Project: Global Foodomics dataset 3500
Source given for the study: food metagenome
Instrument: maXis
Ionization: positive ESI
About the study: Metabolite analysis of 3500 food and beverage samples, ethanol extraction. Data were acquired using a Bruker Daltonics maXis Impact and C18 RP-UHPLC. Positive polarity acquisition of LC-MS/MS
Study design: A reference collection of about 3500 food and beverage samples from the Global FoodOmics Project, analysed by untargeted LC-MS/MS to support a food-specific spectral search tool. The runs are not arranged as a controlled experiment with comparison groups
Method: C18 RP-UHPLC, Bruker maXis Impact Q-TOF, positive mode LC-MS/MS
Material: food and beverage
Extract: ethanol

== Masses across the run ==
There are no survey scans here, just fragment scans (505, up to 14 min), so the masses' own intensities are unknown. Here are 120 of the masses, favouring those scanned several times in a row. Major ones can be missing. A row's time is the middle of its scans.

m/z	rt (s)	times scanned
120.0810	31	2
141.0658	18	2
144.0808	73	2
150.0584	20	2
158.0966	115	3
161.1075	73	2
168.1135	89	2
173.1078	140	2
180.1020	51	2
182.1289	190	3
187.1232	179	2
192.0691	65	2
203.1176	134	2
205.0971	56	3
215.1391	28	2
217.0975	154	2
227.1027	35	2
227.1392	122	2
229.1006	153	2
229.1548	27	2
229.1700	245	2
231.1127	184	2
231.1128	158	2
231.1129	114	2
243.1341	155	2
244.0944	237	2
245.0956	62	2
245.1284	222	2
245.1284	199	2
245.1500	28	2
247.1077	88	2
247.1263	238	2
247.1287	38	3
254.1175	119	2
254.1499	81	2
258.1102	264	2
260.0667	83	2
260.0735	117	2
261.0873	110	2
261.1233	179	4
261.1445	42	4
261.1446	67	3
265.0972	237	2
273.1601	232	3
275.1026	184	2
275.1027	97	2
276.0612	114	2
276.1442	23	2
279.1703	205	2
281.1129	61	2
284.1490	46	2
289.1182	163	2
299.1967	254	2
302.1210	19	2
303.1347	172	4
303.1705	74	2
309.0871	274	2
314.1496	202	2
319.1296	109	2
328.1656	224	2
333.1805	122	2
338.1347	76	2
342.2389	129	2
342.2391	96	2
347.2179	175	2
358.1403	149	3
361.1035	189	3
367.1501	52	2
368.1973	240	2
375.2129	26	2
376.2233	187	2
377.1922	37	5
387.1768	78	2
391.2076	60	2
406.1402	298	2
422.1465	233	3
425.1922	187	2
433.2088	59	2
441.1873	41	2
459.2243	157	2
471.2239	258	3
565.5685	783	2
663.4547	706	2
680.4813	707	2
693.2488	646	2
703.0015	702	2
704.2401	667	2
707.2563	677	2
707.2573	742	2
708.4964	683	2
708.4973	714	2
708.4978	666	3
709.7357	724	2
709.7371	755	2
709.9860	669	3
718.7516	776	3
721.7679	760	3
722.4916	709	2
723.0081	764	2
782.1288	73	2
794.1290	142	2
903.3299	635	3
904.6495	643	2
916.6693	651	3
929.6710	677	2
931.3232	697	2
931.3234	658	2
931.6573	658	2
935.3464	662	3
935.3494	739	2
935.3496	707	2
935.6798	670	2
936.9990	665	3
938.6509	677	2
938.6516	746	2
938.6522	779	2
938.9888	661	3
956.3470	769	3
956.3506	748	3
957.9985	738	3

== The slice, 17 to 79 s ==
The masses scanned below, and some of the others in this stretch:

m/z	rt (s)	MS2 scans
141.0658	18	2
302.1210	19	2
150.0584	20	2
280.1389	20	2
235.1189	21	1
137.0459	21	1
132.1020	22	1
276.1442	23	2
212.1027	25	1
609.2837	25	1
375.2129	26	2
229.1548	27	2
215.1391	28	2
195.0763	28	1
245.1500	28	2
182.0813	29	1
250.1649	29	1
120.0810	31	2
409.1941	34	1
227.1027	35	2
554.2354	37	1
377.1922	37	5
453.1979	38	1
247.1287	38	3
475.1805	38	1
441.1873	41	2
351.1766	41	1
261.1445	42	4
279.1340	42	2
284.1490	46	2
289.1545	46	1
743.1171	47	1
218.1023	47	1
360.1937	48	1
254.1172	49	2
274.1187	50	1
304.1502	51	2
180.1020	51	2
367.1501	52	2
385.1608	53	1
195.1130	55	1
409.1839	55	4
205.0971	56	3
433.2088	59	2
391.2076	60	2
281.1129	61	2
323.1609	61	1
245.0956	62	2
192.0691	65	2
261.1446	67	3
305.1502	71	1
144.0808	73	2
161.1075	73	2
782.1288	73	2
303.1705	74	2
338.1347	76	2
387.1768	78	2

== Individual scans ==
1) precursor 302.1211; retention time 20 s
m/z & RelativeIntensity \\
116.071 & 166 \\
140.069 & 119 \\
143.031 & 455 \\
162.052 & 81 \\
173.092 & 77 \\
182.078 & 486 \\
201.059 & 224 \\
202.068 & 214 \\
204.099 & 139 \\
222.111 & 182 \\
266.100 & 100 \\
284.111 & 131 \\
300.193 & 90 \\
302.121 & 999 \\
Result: Likely formula C11H21NO7 ([M+Na]+, ion C11H21NNaO7+).
Possible structures for C11H21NO7 [M+Na]+ (probability):
- CC(C)C(NC(C=O)C(O)C(O)C(O)CO)C(=O)O: 0.21
- none of these: 0.79
Assigned peaks:
- 302.121 C11H21NNaO7+ precursor
- 284.111 C11H19NNaO6+ loss of H2O
- 222.111 C10H17NNaO3+ loss of CH4O4
- 182.078 C7H13NNaO3+ loss of C4H8O4
- 143.031 C4H8NaO4+ loss of C7H13NO3
- 140.069 C5H11NNaO2+ loss of C6H10O5
- 116.071 C5H10NO2+ loss of C6H11NaO5

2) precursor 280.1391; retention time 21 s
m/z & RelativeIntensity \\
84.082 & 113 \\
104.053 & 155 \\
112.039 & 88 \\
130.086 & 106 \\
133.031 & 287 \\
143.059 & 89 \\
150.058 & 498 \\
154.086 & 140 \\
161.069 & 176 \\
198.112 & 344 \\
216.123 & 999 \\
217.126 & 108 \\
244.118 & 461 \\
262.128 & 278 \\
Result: Comes out with scan 1, and together they fit one molecule, C11H21NO7, as [M+Na]+ there and [M+H]+ here. The ion is then C11H22NO7+.
Possible structures for C11H21NO7 [M+H]+ (probability):
- CC(C)C(NCC(=O)C(O)C(O)C(O)CO)C(=O)O: 0.22
- N-(1-Deoxy-1-fructosyl)valine, CC(C)C(NCC1(O)OC(CO)C(O)C1O)C(=O)O: 0.20
- N-(1-deoxy-fructopyranos-1-yl)-valine betaine, CC(C)C(NCC1(O)OCC(O)C(O)C1O)C(=O)O: 0.19
- CC(C)C(NC(C=O)C(O)C(O)C(O)CO)C(=O)O: 0.08
- none of these: 0.31
Assigned peaks:
- 262.128 C11H20NO6+ loss of H2O
- 244.118 C11H18NO5+ loss of 2 H2O
- 216.123 C10H18NO4+ loss of CH2O2 + H2O
- 198.112 C10H16NO3+
- 154.086 C8H12NO2+
- 130.086 C6H12NO2+ loss of C5H10O5
- 112.039 C5H6NO2+
- 84.082 C5H10N+ loss of C6H12O7

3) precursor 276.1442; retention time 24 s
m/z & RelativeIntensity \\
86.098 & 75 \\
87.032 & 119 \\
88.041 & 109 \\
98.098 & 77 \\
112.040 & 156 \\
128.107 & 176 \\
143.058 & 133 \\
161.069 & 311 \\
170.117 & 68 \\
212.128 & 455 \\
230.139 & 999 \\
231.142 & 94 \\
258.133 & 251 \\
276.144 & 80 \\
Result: Ion formula C12H22NO6+; adduct and structure open.
Assigned peaks:
- 276.144 C12H22NO6+ precursor
- 258.133 C12H20NO5+ loss of H2O
- 230.139 C11H20NO4+ loss of CH2O2
- 212.128 C11H18NO3+ loss of CH2O2 + H2O
- 170.117 C9H16NO2+ loss of C3H6O4
- 128.107 C7H14NO+ loss of C5H8O5
- 112.040 C5H6NO2+ loss of C7H16O4

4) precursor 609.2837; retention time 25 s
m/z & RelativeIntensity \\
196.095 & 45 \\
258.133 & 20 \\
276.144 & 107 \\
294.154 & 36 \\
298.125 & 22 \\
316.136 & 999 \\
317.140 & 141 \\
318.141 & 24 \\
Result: Tentatively CC(C)CC(NC(C=O)C(O)C(O)C(O)CO)C(=O)O or a related isomer (C12H23NO7, [2M+Na]+). This ion alone may not settle the call.
Assigned peaks:
- 316.136 C12H23NNaO7+
- 276.144 C12H22NO6+
- 196.095 C8H15NNaO3+

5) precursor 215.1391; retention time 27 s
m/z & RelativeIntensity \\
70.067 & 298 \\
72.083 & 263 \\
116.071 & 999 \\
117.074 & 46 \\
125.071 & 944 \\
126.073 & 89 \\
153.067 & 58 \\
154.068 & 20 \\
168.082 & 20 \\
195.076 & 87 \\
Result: Likely formula C10H18N2O3 ([M+H]+, ion C10H19N2O3+).
Assigned peaks:
- 153.067 C7H9N2O2+
- 125.071 C6H9N2O+ loss of C4H10O2
- 116.071 C5H10NO2+ loss of C5H9NO

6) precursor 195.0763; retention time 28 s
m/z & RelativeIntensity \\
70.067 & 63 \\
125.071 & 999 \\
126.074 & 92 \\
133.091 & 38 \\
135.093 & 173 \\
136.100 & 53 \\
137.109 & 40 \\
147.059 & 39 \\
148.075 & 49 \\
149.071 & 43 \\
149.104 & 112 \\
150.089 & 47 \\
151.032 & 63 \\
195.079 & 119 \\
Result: Likely formula C9H10N2O3 ([M+H]+, ion C9H11N2O3+).
Assigned peaks:
- 149.071 C8H9N2O+ loss of CH2O2
- 125.071 C6H9N2O+ loss of C3H2O2

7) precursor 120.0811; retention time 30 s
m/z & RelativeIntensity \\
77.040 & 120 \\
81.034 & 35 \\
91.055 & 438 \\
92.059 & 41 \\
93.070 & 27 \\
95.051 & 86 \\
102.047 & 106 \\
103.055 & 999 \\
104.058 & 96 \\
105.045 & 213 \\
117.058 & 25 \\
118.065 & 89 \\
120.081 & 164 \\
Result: Ion formula C8H10N+; adduct and structure open.
Assigned peaks:
- 120.081 C8H10N+ precursor
- 103.055 C8H7+ loss of NH3
- 102.047 C8H6+•
- 91.055 C7H7+ loss of CH3N

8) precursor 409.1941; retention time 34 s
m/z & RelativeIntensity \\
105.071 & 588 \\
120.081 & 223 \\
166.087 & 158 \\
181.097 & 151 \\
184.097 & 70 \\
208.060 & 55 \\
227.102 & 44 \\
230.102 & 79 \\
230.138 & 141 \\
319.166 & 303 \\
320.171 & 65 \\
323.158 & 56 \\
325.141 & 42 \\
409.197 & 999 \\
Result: Formula candidates: C21H27F2N2O4+ 0.79; C18H30N2NaO7+ 0.08. The first would be C21H26F2N2O4 as [M+H]+. Under C21H27F2N2O4+: assigned product ions: 323.158 C17H21F2N2O2+, 319.166 C17H23N2O4+, 230.138 C11H20NO4+, 227.102 C10H15N2O4+, 208.060 C10H10NO4+, 184.097 C9H14NO3+, 181.097 C9H13N2O2+, 120.081 C8H10N+.

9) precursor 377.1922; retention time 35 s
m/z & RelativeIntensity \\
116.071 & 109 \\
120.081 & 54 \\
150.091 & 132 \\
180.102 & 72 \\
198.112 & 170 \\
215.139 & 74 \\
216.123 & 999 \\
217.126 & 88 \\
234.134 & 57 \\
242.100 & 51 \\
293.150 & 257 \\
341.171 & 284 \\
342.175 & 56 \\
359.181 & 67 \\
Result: Likely formula C16H28N2O8 ([M+H]+, ion C16H29N2O8+). Class: Carboxylic acids and derivatives.
Possible structures for C16H28N2O8 [M+H]+ (probability):
- CC(C)C(NCC(=O)C(O)C(O)C(O)CO)C(=O)N1CCCC1C(=O)O (in silico): 0.14
- none of these: 0.86
Assigned peaks:
- 359.181 C16H27N2O7+ loss of H2O
- 341.171 C16H25N2O6+ loss of 2 H2O
- 293.150 C15H21N2O4+
- 234.134 C10H20NO5+ loss of C6H9NO3
- 216.123 C10H18NO4+ loss of C6H11NO4
- 215.139 C10H19N2O3+ loss of C6H10O5
- 198.112 C10H16NO3+ loss of C6H13NO5
- 180.102 C10H14NO2+ loss of C6H15NO6
- 150.091 C9H12NO+
- 120.081 C8H10N+
- 116.071 C5H10NO2+

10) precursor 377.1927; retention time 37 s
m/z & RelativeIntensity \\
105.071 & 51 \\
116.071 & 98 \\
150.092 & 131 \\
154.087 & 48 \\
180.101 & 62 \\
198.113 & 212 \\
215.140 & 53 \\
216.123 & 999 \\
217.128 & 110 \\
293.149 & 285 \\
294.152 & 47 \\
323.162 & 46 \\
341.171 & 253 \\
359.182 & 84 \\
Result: Likely formula C16H28N2O8 ([M+H]+, ion C16H29N2O8+).
Possible structures for C16H28N2O8 [M+H]+ (probability):
- CC(C)C(NCC(=O)C(O)C(O)C(O)CO)C(=O)N1CCCC1C(=O)O (in silico): 0.14
- none of these: 0.86
Assigned peaks:
- 359.182 C16H27N2O7+ loss of H2O
- 341.171 C16H25N2O6+ loss of 2 H2O
- 323.162 C16H23N2O5+ loss of 3 H2O
- 293.149 C15H21N2O4+
- 216.123 C10H18NO4+ loss of C6H11NO4
- 215.140 C10H19N2O3+ loss of C6H10O5
- 198.113 C10H16NO3+ loss of C6H13NO5
- 180.101 C10H14NO2+ loss of C6H15NO6
- 154.087 C8H12NO2+
- 150.092 C9H12NO+
- 116.071 C5H10NO2+
- 105.071 C8H9+

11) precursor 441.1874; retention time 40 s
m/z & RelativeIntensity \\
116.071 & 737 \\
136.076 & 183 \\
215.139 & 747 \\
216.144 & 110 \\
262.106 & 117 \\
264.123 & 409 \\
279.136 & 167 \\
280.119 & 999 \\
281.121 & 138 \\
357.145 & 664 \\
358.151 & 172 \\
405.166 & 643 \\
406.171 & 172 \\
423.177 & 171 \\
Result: Likely formula C20H28N2O9 ([M+H]+, ion C20H29N2O9+). Class: Carboxylic acids and derivatives.
Possible structures for C20H28N2O9 [M+H]+ (probability):
- O=C(CNC(Cc1ccc(O)cc1)C(=O)N1CCCC1C(=O)O)C(O)C(O)C(O)CO (in silico): 0.07
- O=C(O)C1CCCN1C(=O)C(Cc1ccc(O)cc1)NCC1(O)OC(CO)C(O)C1O (in silico): 0.06
- none of these: 0.87
Assigned peaks:
- 423.177 C20H27N2O8+ loss of H2O
- 405.166 C20H25N2O7+ loss of 2 H2O
- 357.145 C19H21N2O5+
- 280.119 C14H18NO5+ loss of C6H11NO4
- 264.123 C14H18NO4+ loss of C6H11NO5
- 215.139 C10H19N2O3+
- 136.076 C8H10NO+
- 116.071 C5H10NO2+

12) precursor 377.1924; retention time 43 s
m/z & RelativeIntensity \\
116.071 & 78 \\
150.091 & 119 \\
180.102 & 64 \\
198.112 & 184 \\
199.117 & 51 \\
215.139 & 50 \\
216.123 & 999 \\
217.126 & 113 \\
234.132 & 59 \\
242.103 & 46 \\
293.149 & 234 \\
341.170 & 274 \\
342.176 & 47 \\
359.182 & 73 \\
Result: Likely formula C16H28N2O8 ([M+H]+, ion C16H29N2O8+). Class: Carboxylic acids and derivatives.
Possible structures for C16H28N2O8 [M+H]+ (probability):
- CC(C)C(NCC(=O)C(O)C(O)C(O)CO)C(=O)N1CCCC1C(=O)O (in silico): 0.14
- none of these: 0.86
Assigned peaks:
- 359.182 C16H27N2O7+ loss of H2O
- 341.170 C16H25N2O6+ loss of 2 H2O
- 293.149 C15H21N2O4+
- 242.103 C11H16NO5+ loss of C5H13NO3
- 216.123 C10H18NO4+ loss of C6H11NO4
- 215.139 C10H19N2O3+ loss of C6H10O5
- 198.112 C10H16NO3+ loss of C6H13NO5
- 180.102 C10H14NO2+ loss of C6H15NO6
- 150.091 C9H12NO+
- 116.071 C5H10NO2+

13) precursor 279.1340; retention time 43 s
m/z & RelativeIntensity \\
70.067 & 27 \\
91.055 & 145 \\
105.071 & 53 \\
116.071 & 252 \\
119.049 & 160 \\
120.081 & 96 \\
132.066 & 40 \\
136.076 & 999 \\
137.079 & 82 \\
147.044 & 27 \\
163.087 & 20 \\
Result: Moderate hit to tyrosyl-proline, C(=O)(C(N)Cc1ccc(O)cc1)N1CCCC1C(=O)O; C14H18N2O4 as [M+H]+. The formula is firmer than the structure.
Assigned peaks:
- 147.044 C9H7O2+ loss of C5H12N2O2
- 136.076 C8H10NO+ loss of C6H9NO3
- 119.049 C8H7O+ loss of C6H12N2O3
- 116.071 C5H10NO2+ loss of C9H9NO2
- 91.055 C7H7+ loss of C7H12N2O4

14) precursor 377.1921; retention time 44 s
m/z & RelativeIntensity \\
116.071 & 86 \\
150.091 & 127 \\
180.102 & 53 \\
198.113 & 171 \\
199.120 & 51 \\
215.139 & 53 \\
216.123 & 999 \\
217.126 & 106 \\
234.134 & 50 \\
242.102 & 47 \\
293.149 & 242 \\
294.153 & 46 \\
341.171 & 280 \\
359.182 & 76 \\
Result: Likely formula C16H28N2O8 ([M+H]+, ion C16H29N2O8+). Class: Carboxylic acids and derivatives.
Possible structures for C16H28N2O8 [M+H]+ (probability):
- CC(C)C(NCC(=O)C(O)C(O)C(O)CO)C(=O)N1CCCC1C(=O)O (in silico): 0.14
- none of these: 0.86
Assigned peaks:
- 359.182 C16H27N2O7+ loss of H2O
- 341.171 C16H25N2O6+ loss of 2 H2O
- 293.149 C15H21N2O4+
- 242.102 C11H16NO5+ loss of C5H13NO3
- 234.134 C10H20NO5+ loss of C6H9NO3
- 216.123 C10H18NO4+ loss of C6H11NO4
- 215.139 C10H19N2O3+ loss of C6H10O5
- 198.113 C10H16NO3+ loss of C6H13NO5
- 180.102 C10H14NO2+ loss of C6H15NO6
- 150.091 C9H12NO+
- 116.071 C5H10NO2+

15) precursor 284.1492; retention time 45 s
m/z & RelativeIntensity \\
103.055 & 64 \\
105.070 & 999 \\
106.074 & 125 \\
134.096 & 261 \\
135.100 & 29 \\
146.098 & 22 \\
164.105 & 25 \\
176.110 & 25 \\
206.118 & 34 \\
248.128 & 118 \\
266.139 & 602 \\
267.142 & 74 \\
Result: Level 3: related to the [M+H]+ ion of a known compound, OCC(O)C(O)C(O)CNCCc1ccccc1, with +CO (+27.9949 Da). So [M+H]+ of C14H21NO5. The formula is firmer than the structure.
Assigned peaks:
- 266.139 C14H20NO4+ loss of H2O
- 248.128 C14H18NO3+ loss of 2 H2O
- 134.096 C9H12N+ loss of C5H10O5
- 105.070 C8H9+ loss of C6H13NO5

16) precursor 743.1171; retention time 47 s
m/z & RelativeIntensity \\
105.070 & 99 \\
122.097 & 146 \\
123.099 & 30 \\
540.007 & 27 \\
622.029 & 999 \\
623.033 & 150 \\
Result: Low-mass fragments fit 122.097 C8H12N+, 105.070 C8H9+.

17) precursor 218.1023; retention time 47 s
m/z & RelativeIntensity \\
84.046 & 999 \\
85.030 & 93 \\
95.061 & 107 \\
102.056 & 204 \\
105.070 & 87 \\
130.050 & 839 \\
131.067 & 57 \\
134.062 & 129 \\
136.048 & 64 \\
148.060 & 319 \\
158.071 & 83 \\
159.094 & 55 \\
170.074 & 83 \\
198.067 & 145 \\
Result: Ion formula probably C9H16NO5+. The call may need more than this one scan. Some main peaks are unassigned, so the spectrum may be mixed.

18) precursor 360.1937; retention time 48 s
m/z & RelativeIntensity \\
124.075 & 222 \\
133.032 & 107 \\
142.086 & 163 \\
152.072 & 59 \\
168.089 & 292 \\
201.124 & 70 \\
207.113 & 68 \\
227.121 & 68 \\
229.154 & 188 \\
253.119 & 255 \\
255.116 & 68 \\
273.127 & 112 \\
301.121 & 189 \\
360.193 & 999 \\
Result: Mass differences fit C3H9N to 301.121.

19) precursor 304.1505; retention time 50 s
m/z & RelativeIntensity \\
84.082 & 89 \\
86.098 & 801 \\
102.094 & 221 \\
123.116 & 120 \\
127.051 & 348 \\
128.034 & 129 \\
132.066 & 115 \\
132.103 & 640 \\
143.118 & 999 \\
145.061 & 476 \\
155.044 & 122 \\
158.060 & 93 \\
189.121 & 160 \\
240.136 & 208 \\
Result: Likely formula C12H21N3O6 ([M+H]+, ion C12H22N3O6+).
Possible structures for C12H21N3O6 [M+H]+ (probability):
- Asp-Gly-Leu, CC(C)CC(NC(=O)CNC(=O)C(N)CC(=O)O)C(=O)O: 0.16
- Asp-Gly-Ile, CCC(C)C(NC(=O)CNC(=O)C(N)CC(=O)O)C(=O)O: 0.09
- none of these: 0.75
Assigned peaks:
- 158.060 C10H8NO+
- 155.044 C6H7N2O3+ loss of C6H15NO3
- 145.061 C5H9N2O3+ loss of C7H13NO3
- 143.118 C7H15N2O+ loss of C5H7NO5
- 132.103 C6H14NO2+ loss of C6H8N2O4
- 132.066 C5H10NO3+ loss of C7H12N2O3
- 128.034 C5H6NO3+ loss of C7H16N2O3
- 127.051 C5H7N2O2+ loss of C7H15NO4
- 123.116 C9H15+ loss of C3H7N3O6
- 86.098 C5H12N+
- 84.082 C5H10N+

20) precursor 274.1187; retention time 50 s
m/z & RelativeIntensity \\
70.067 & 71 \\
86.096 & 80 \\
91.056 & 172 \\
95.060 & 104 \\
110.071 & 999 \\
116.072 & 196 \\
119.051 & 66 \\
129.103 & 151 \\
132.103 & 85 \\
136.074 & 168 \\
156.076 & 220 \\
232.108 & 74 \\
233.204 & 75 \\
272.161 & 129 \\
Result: Low-mass fragments fit 156.076 C6H10N3O2+, 129.103 C6H13N2O+, 110.071 C5H8N3+, 86.096 C5H12N+. Commonly read as 110.071 (histidine immonium), though other structures fit. Formula candidates: C14H16N3O3+ 0.44. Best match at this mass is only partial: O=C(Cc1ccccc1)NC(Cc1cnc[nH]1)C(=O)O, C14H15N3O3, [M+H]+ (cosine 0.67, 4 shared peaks).

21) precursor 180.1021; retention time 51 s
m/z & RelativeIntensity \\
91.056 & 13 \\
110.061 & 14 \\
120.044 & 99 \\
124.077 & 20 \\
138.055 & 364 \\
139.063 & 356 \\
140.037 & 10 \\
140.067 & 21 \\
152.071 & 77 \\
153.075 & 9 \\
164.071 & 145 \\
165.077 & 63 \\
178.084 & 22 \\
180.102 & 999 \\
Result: Likely formula C10H13NO2 ([M+H]+, ion C10H14NO2+).
Assigned peaks:
- 180.102 C10H14NO2+ precursor
- 164.071 C9H10NO2+ loss of CH4
- 152.071 C8H10NO2+ loss of C2H4
- 139.063 C7H9NO2+•
- 138.055 C7H8NO2+ loss of C3H6
- 120.044 C7H6NO+ loss of C3H8O

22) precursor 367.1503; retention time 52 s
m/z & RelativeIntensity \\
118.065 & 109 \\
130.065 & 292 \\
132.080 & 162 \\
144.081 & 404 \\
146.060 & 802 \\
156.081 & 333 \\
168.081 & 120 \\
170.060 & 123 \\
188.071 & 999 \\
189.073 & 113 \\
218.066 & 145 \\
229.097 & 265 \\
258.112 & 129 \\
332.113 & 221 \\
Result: Level 2: 1-beta-D-Glucopyranosyl-L-tryptophan | C17H22N2O7 | [M+H]+ | NC(Cc1cn(C2OC(CO)C(O)C(O)C2O)c2ccccc12)C(=O)O.
Assigned peaks:
- 332.113 C17H18NO6+ loss of H2O + NH3
- 258.112 C15H16NO3+ loss of C2H7NO4
- 229.097 C13H13N2O2+ loss of C4H10O5
- 218.066 C8H12NO6+ loss of C9H11NO
- 188.071 C11H10NO2+ loss of C6H13NO5
- 170.060 C11H8NO+ loss of C6H15NO6
- 168.081 C12H10N+ loss of C5H13NO7
- 156.081 C11H10N+
- 146.060 C9H8NO+
- 144.081 C10H10N+
- 132.080 C9H10N+
- 130.065 C9H8N+ indolylmethyl (quinolinium)
- 118.065 C8H8N+

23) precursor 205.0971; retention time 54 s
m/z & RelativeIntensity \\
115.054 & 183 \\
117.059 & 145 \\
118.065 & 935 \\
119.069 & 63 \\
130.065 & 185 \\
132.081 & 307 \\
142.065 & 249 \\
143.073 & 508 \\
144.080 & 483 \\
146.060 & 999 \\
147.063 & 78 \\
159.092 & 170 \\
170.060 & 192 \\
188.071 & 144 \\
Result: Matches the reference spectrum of Tryptophan. Formula C11H12N2O2, ion [M+H]+, structure NC(Cc1c[nH]c2ccccc12)C(=O)O.
Assigned peaks:
- 188.071 C11H10NO2+ loss of NH3
- 170.060 C11H8NO+ loss of H2O + NH3
- 159.092 C10H11N2+ tryptophan immonium
- 146.060 C9H8NO+ loss of C2H5NO
- 144.080 C10H10N+ loss of CH3NO2
- 143.073 C10H9N+•
- 142.065 C10H8N+ loss of CH5NO2
- 132.081 C9H10N+ from *Cc1c[nH]c2ccccc12
- 130.065 C9H8N+ indolylmethyl (quinolinium)
- 118.065 C8H8N+ from *c1c[nH]c2ccccc12
- 115.054 C9H7+ loss of C2H6N2O2

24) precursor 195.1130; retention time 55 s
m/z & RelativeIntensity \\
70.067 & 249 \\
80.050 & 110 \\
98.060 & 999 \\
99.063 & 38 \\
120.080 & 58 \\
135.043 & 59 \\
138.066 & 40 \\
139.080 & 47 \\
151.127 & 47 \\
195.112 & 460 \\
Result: Ion formula C10H15N2O2+; adduct and structure open. This scan alone may not settle the call.
Assigned peaks:
- 195.112 C10H15N2O2+ precursor
- 120.080 C8H10N+ loss of C2H5NO2
- 98.060 C5H8NO+ loss of C5H7NO
- 80.050 C5H6N+ loss of C5H9NO2

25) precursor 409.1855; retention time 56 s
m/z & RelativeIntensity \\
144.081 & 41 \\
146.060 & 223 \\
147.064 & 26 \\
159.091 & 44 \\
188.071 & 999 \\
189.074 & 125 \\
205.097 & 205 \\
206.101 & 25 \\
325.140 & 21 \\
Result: Ion formula C22H25N4O4+; adduct and structure open.
Assigned peaks:
- 205.097 C11H13N2O2+
- 188.071 C11H10NO2+
- 159.091 C10H11N2+
- 146.060 C9H8NO+
- 144.081 C10H10N+

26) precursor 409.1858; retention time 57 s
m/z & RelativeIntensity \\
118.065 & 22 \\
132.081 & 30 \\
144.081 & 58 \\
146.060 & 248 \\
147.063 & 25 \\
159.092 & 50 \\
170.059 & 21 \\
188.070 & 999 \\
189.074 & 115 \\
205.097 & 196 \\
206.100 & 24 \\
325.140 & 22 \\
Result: Ion formula C22H25N4O4+; adduct and structure open. Class: Indoles and derivatives.
Assigned peaks:
- 205.097 C11H13N2O2+
- 188.070 C11H10NO2+
- 159.092 C10H11N2+
- 146.060 C9H8NO+
- 144.081 C10H10N+

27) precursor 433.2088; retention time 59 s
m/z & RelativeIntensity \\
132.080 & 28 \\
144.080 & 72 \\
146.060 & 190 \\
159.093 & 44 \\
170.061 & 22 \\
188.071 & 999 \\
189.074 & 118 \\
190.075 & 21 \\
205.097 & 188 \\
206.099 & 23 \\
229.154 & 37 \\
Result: Likely formula C21H28N4O6 ([M+H]+, ion C21H29N4O6+).
Assigned peaks:
- 205.097 C11H13N2O2+
- 188.071 C11H10NO2+
- 159.093 C10H11N2+
- 146.060 C9H8NO+
- 144.080 C10H10N+

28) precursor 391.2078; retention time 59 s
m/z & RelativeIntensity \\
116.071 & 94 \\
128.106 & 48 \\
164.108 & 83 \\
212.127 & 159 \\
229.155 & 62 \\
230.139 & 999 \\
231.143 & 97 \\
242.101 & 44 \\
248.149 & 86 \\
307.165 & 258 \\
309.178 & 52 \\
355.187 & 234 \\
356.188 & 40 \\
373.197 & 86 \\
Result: Likely formula C17H30N2O8 ([M+H]+, ion C17H31N2O8+). Class: Carboxylic acids and derivatives.
Possible structures for C17H30N2O8 [M+H]+ (probability):
- CC(C)CC(NCC(=O)C(O)C(O)C(O)CO)C(=O)N1CCCC1C(=O)O (in silico): 0.17
- CCC(C)C(NCC(=O)C(O)C(O)C(O)CO)C(=O)N1CCCC1C(=O)O (in silico): 0.03
- none of these: 0.80
Assigned peaks:
- 373.197 C17H29N2O7+ loss of H2O
- 355.187 C17H27N2O6+ loss of 2 H2O
- 307.165 C16H23N2O4+
- 248.149 C11H22NO5+ loss of C6H9NO3
- 230.139 C11H20NO4+ loss of C6H11NO4
- 229.155 C11H21N2O3+ loss of C6H10O5
- 164.108 C10H14NO+
- 116.071 C5H10NO2+

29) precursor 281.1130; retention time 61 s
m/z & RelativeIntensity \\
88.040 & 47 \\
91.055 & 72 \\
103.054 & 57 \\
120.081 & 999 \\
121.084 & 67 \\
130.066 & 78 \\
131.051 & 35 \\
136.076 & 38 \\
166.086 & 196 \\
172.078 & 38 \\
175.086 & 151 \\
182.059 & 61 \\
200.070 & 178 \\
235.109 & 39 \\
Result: C13H16N2O5, [M+H]+: Asp-Phe or an isomer (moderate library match). NC(CC(=O)O)C(O)=NC(Cc1ccccc1)C(=O)O.
Assigned peaks:
- 235.109 C12H15N2O3+ loss of CH2O2
- 175.086 C10H11N2O+ loss of C3H6O4
- 166.086 C9H12NO2+ loss of C4H5NO3
- 130.066 C9H8N+ loss of C4H9NO5
- 120.081 C8H10N+ loss of C5H7NO5
- 103.054 C8H7+ loss of C5H10N2O5
- 91.055 C7H7+ loss of C6H10N2O5
- 88.040 C3H6NO2+ loss of C10H11NO3

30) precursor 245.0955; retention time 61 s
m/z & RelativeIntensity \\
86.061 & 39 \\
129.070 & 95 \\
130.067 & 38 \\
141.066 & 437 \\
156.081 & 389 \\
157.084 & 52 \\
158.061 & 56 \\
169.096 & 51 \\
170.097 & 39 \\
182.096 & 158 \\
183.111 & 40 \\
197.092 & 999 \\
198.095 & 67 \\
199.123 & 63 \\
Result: Ion formula probably C10H17N2O3S+.
Possible structures for C10H16N2O3S [M+H]+ (probability):
- CSCCC1NC(=O)C2CC(O)CN2C1=O: 0.48
- none of these: 0.52
Assigned peaks:
- 197.092 C9H13N2O3+ loss of CH4S
- 158.061 C10H8NO+
- 141.066 C6H9N2O2+ loss of C4H8OS
- 129.070 C10H9+

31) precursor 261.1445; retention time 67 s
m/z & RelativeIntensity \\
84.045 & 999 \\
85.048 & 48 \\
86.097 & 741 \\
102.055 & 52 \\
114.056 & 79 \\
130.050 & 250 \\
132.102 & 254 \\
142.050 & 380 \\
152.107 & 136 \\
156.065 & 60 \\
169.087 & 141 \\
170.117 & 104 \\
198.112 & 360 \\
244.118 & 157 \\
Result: gamma-Glutamylleucine, CC(C)CC(NC(=O)CCC(N)C(=O)O)C(=O)O or a close isomer (C11H20N2O5, [M+H]+). Class: Carboxylic acids and derivatives.
Possible structures for C11H20N2O5 [M+H]+ (probability):
- gamma-Glutamylleucine, CC(C)CC(NC(=O)CCC(N)C(=O)O)C(=O)O: 0.48
- gamma-Glu-Ile, CCC(C)C(NC(=O)CCC(N)C(=O)O)C(=O)O: 0.05
- CC(C)CC(NC(CCC(N)=O)C(=O)O)C(=O)O: 0.04
- Glu-Leu, CC(C)CC(NC(=O)C(N)CCC(=O)O)C(=O)O: 0.03
- none of these: 0.40
Assigned peaks:
- 244.118 C11H18NO5+ loss of NH3
- 198.112 C10H16NO3+ loss of CH5NO2
- 169.087 C9H13O3+ loss of C2H8N2O2
- 156.065 C7H10NO3+ loss of C4H11NO2
- 152.107 C9H14NO+ loss of C2H7NO4
- 142.050 C6H8NO3+ loss of C5H13NO2
- 132.102 C6H14NO2+ loss of C5H7NO3
- 130.050 C5H8NO3+ loss of C6H13NO2
- 102.055 C4H8NO2+ loss of C7H13NO3
- 86.097 C5H12N+ loss of C6H9NO5
- 84.045 C4H6NO+ loss of C7H15NO4

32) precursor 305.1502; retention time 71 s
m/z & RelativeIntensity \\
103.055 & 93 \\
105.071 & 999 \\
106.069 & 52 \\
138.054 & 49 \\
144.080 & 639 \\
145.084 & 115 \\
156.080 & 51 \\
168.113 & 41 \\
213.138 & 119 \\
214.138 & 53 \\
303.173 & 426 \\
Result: Low-mass fragments fit 144.080 C10H10N+, 105.071 C8H9+, 103.055 C8H7+.

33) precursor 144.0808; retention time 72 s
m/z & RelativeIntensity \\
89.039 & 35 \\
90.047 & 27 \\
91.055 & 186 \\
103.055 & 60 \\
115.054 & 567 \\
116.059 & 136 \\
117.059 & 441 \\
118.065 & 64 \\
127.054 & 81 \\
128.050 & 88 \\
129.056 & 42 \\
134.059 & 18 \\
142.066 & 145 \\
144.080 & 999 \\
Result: Ion formula C10H10N+; adduct and structure open. Class: Indoles and derivatives.
Assigned peaks:
- 144.080 C10H10N+ precursor
- 128.050 C9H6N+ loss of CH4
- 127.054 C10H7+ loss of NH3
- 115.054 C9H7+ loss of CH3N
- 103.055 C8H7+ loss of C2H3N
- 91.055 C7H7+ loss of C3H3N
- 89.039 C7H5+ loss of C3H5N

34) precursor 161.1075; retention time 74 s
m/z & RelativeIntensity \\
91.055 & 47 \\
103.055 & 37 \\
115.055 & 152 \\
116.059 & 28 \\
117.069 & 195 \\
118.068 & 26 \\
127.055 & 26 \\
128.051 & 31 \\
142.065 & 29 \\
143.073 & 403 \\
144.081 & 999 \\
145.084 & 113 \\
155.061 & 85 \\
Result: Likely Tryptamine, NCCc1c[nH]c2ccccc12 (C10H12N2, [M+H]+).
Possible structures for C10H12N2 [M+H]+ (probability):
- Tryptamine, NCCc1c[nH]c2ccccc12: 0.83
- none of these: 0.17
Assigned peaks:
- 144.081 C10H10N+ loss of NH3
- 143.073 C10H9N+•
- 115.055 C9H7+ loss of CH6N2
- 91.055 C7H7+ loss of C3H6N2

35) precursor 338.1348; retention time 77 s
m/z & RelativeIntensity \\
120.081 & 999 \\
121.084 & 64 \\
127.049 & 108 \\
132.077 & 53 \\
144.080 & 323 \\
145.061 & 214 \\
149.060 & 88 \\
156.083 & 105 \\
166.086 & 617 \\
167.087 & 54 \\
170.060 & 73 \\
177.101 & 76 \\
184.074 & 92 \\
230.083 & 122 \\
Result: Likely Asp-Gly-Phe, NC(CC(=O)O)C(=O)NCC(=O)NC(Cc1ccccc1)C(=O)O or a close isomer (C15H19N3O6, [M+H]+).
Assigned peaks:
- 170.060 C11H8NO+ loss of C4H12N2O5
- 166.086 C9H12NO2+ loss of C6H8N2O4
- 149.060 C9H9O2+ loss of C6H11N3O4
- 145.061 C5H9N2O3+ loss of C10H11NO3
- 144.080 C10H10N+ loss of C5H10N2O6
- 132.077 C4H10N3O2+
- 120.081 C8H10N+

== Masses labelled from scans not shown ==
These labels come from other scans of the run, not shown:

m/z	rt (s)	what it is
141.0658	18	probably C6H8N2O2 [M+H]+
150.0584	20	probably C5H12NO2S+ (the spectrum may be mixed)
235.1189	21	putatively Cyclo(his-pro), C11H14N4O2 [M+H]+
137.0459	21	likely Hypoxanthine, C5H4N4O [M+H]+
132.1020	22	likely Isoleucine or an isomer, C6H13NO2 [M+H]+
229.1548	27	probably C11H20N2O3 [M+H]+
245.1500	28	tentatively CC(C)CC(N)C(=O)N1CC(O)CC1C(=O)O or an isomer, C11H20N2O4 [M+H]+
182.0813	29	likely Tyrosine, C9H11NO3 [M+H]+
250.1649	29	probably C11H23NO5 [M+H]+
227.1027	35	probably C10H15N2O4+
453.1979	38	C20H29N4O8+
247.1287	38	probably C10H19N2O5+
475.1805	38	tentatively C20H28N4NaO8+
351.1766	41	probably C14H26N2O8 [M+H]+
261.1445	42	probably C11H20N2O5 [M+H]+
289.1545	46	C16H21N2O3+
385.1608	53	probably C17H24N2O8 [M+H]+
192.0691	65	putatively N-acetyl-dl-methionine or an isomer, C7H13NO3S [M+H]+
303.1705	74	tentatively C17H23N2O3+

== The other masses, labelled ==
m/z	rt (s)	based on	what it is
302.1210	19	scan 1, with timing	probably [M+Na]+ of the molecule that gives 280.1389 (C11H21NO7)
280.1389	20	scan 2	probably C11H21NO7 [M+H]+
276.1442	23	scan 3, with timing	probably [M+H-H2O]+ of the molecule that gives 609.2837 (tentatively CC(C)CC(NC(C=O)C(O)C(O)C(O)CO)C(=O)O or an isomer)
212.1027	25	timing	probably [M+NH4]+ of the molecule that gives 195.0763 (C9H10N2O3)
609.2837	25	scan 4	tentatively CC(C)CC(NC(C=O)C(O)C(O)C(O)CO)C(=O)O or an isomer, C12H23NO7 [2M+Na]+
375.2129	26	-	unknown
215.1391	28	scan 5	probably C10H18N2O3 [M+H]+
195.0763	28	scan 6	probably C9H10N2O3 [M+H]+
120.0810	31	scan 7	C8H10N+
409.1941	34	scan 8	unknown
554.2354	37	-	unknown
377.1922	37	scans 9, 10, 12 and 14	probably C16H28N2O8 [M+H]+
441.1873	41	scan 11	probably C20H28N2O9 [M+H]+
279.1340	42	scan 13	tentatively tyrosyl-proline or an isomer, C14H18N2O4 [M+H]+
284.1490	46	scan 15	probably C14H21NO5 [M+H]+
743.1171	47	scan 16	unknown
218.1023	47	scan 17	tentatively C9H16NO5+ (the spectrum may be mixed)
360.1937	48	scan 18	unknown
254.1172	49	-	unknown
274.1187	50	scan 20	unknown
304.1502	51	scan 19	probably C12H21N3O6 [M+H]+
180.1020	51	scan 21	probably C10H13NO2 [M+H]+
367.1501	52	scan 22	putatively 1-beta-D-Glucopyranosyl-L-tryptophan, C17H22N2O7 [M+H]+
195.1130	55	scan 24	probably C10H15N2O2+
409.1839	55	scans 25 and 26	C22H25N4O4+
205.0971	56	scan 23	putatively Tryptophan, C11H12N2O2 [M+H]+
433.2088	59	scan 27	probably C21H28N4O6 [M+H]+
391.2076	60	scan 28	probably C17H30N2O8 [M+H]+
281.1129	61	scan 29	tentatively Asp-Phe or an isomer, C13H16N2O5 [M+H]+
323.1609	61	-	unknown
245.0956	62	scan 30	tentatively C10H17N2O3S+
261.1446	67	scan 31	gamma-Glutamylleucine or an isomer, C11H20N2O5 [M+H]+
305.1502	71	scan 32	unknown
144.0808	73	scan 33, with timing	probably [M+H-NH3]+ of the molecule that gives 161.1075 (likely Tryptamine)
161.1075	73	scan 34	likely Tryptamine, C10H12N2 [M+H]+
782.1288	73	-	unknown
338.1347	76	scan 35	likely Asp-Gly-Phe or an isomer, C15H19N3O6 [M+H]+
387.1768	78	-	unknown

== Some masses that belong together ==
- At 20 s, 2 masses probably come from one molecule, C11H21NO7: 280.1389 [M+H]+ and 302.1210 [M+Na]+.
- At 25 s, 2 masses probably come from one molecule, tentatively CC(C)CC(NC(C=O)C(O)C(O)C(O)CO)C(=O)O or an isomer (C12H23NO7): 609.2837 [2M+Na]+ and 276.1442 [M+H-H2O]+.
- At 28 s, 2 masses probably come from one molecule, C9H10N2O3: 195.0763 [M+H]+ and 212.1027 [M+NH4]+.
- At 73 s, 2 masses probably come from one molecule, likely Tryptamine (C10H12N2): 161.1075 [M+H]+ and 144.0808 [M+H-NH3]+.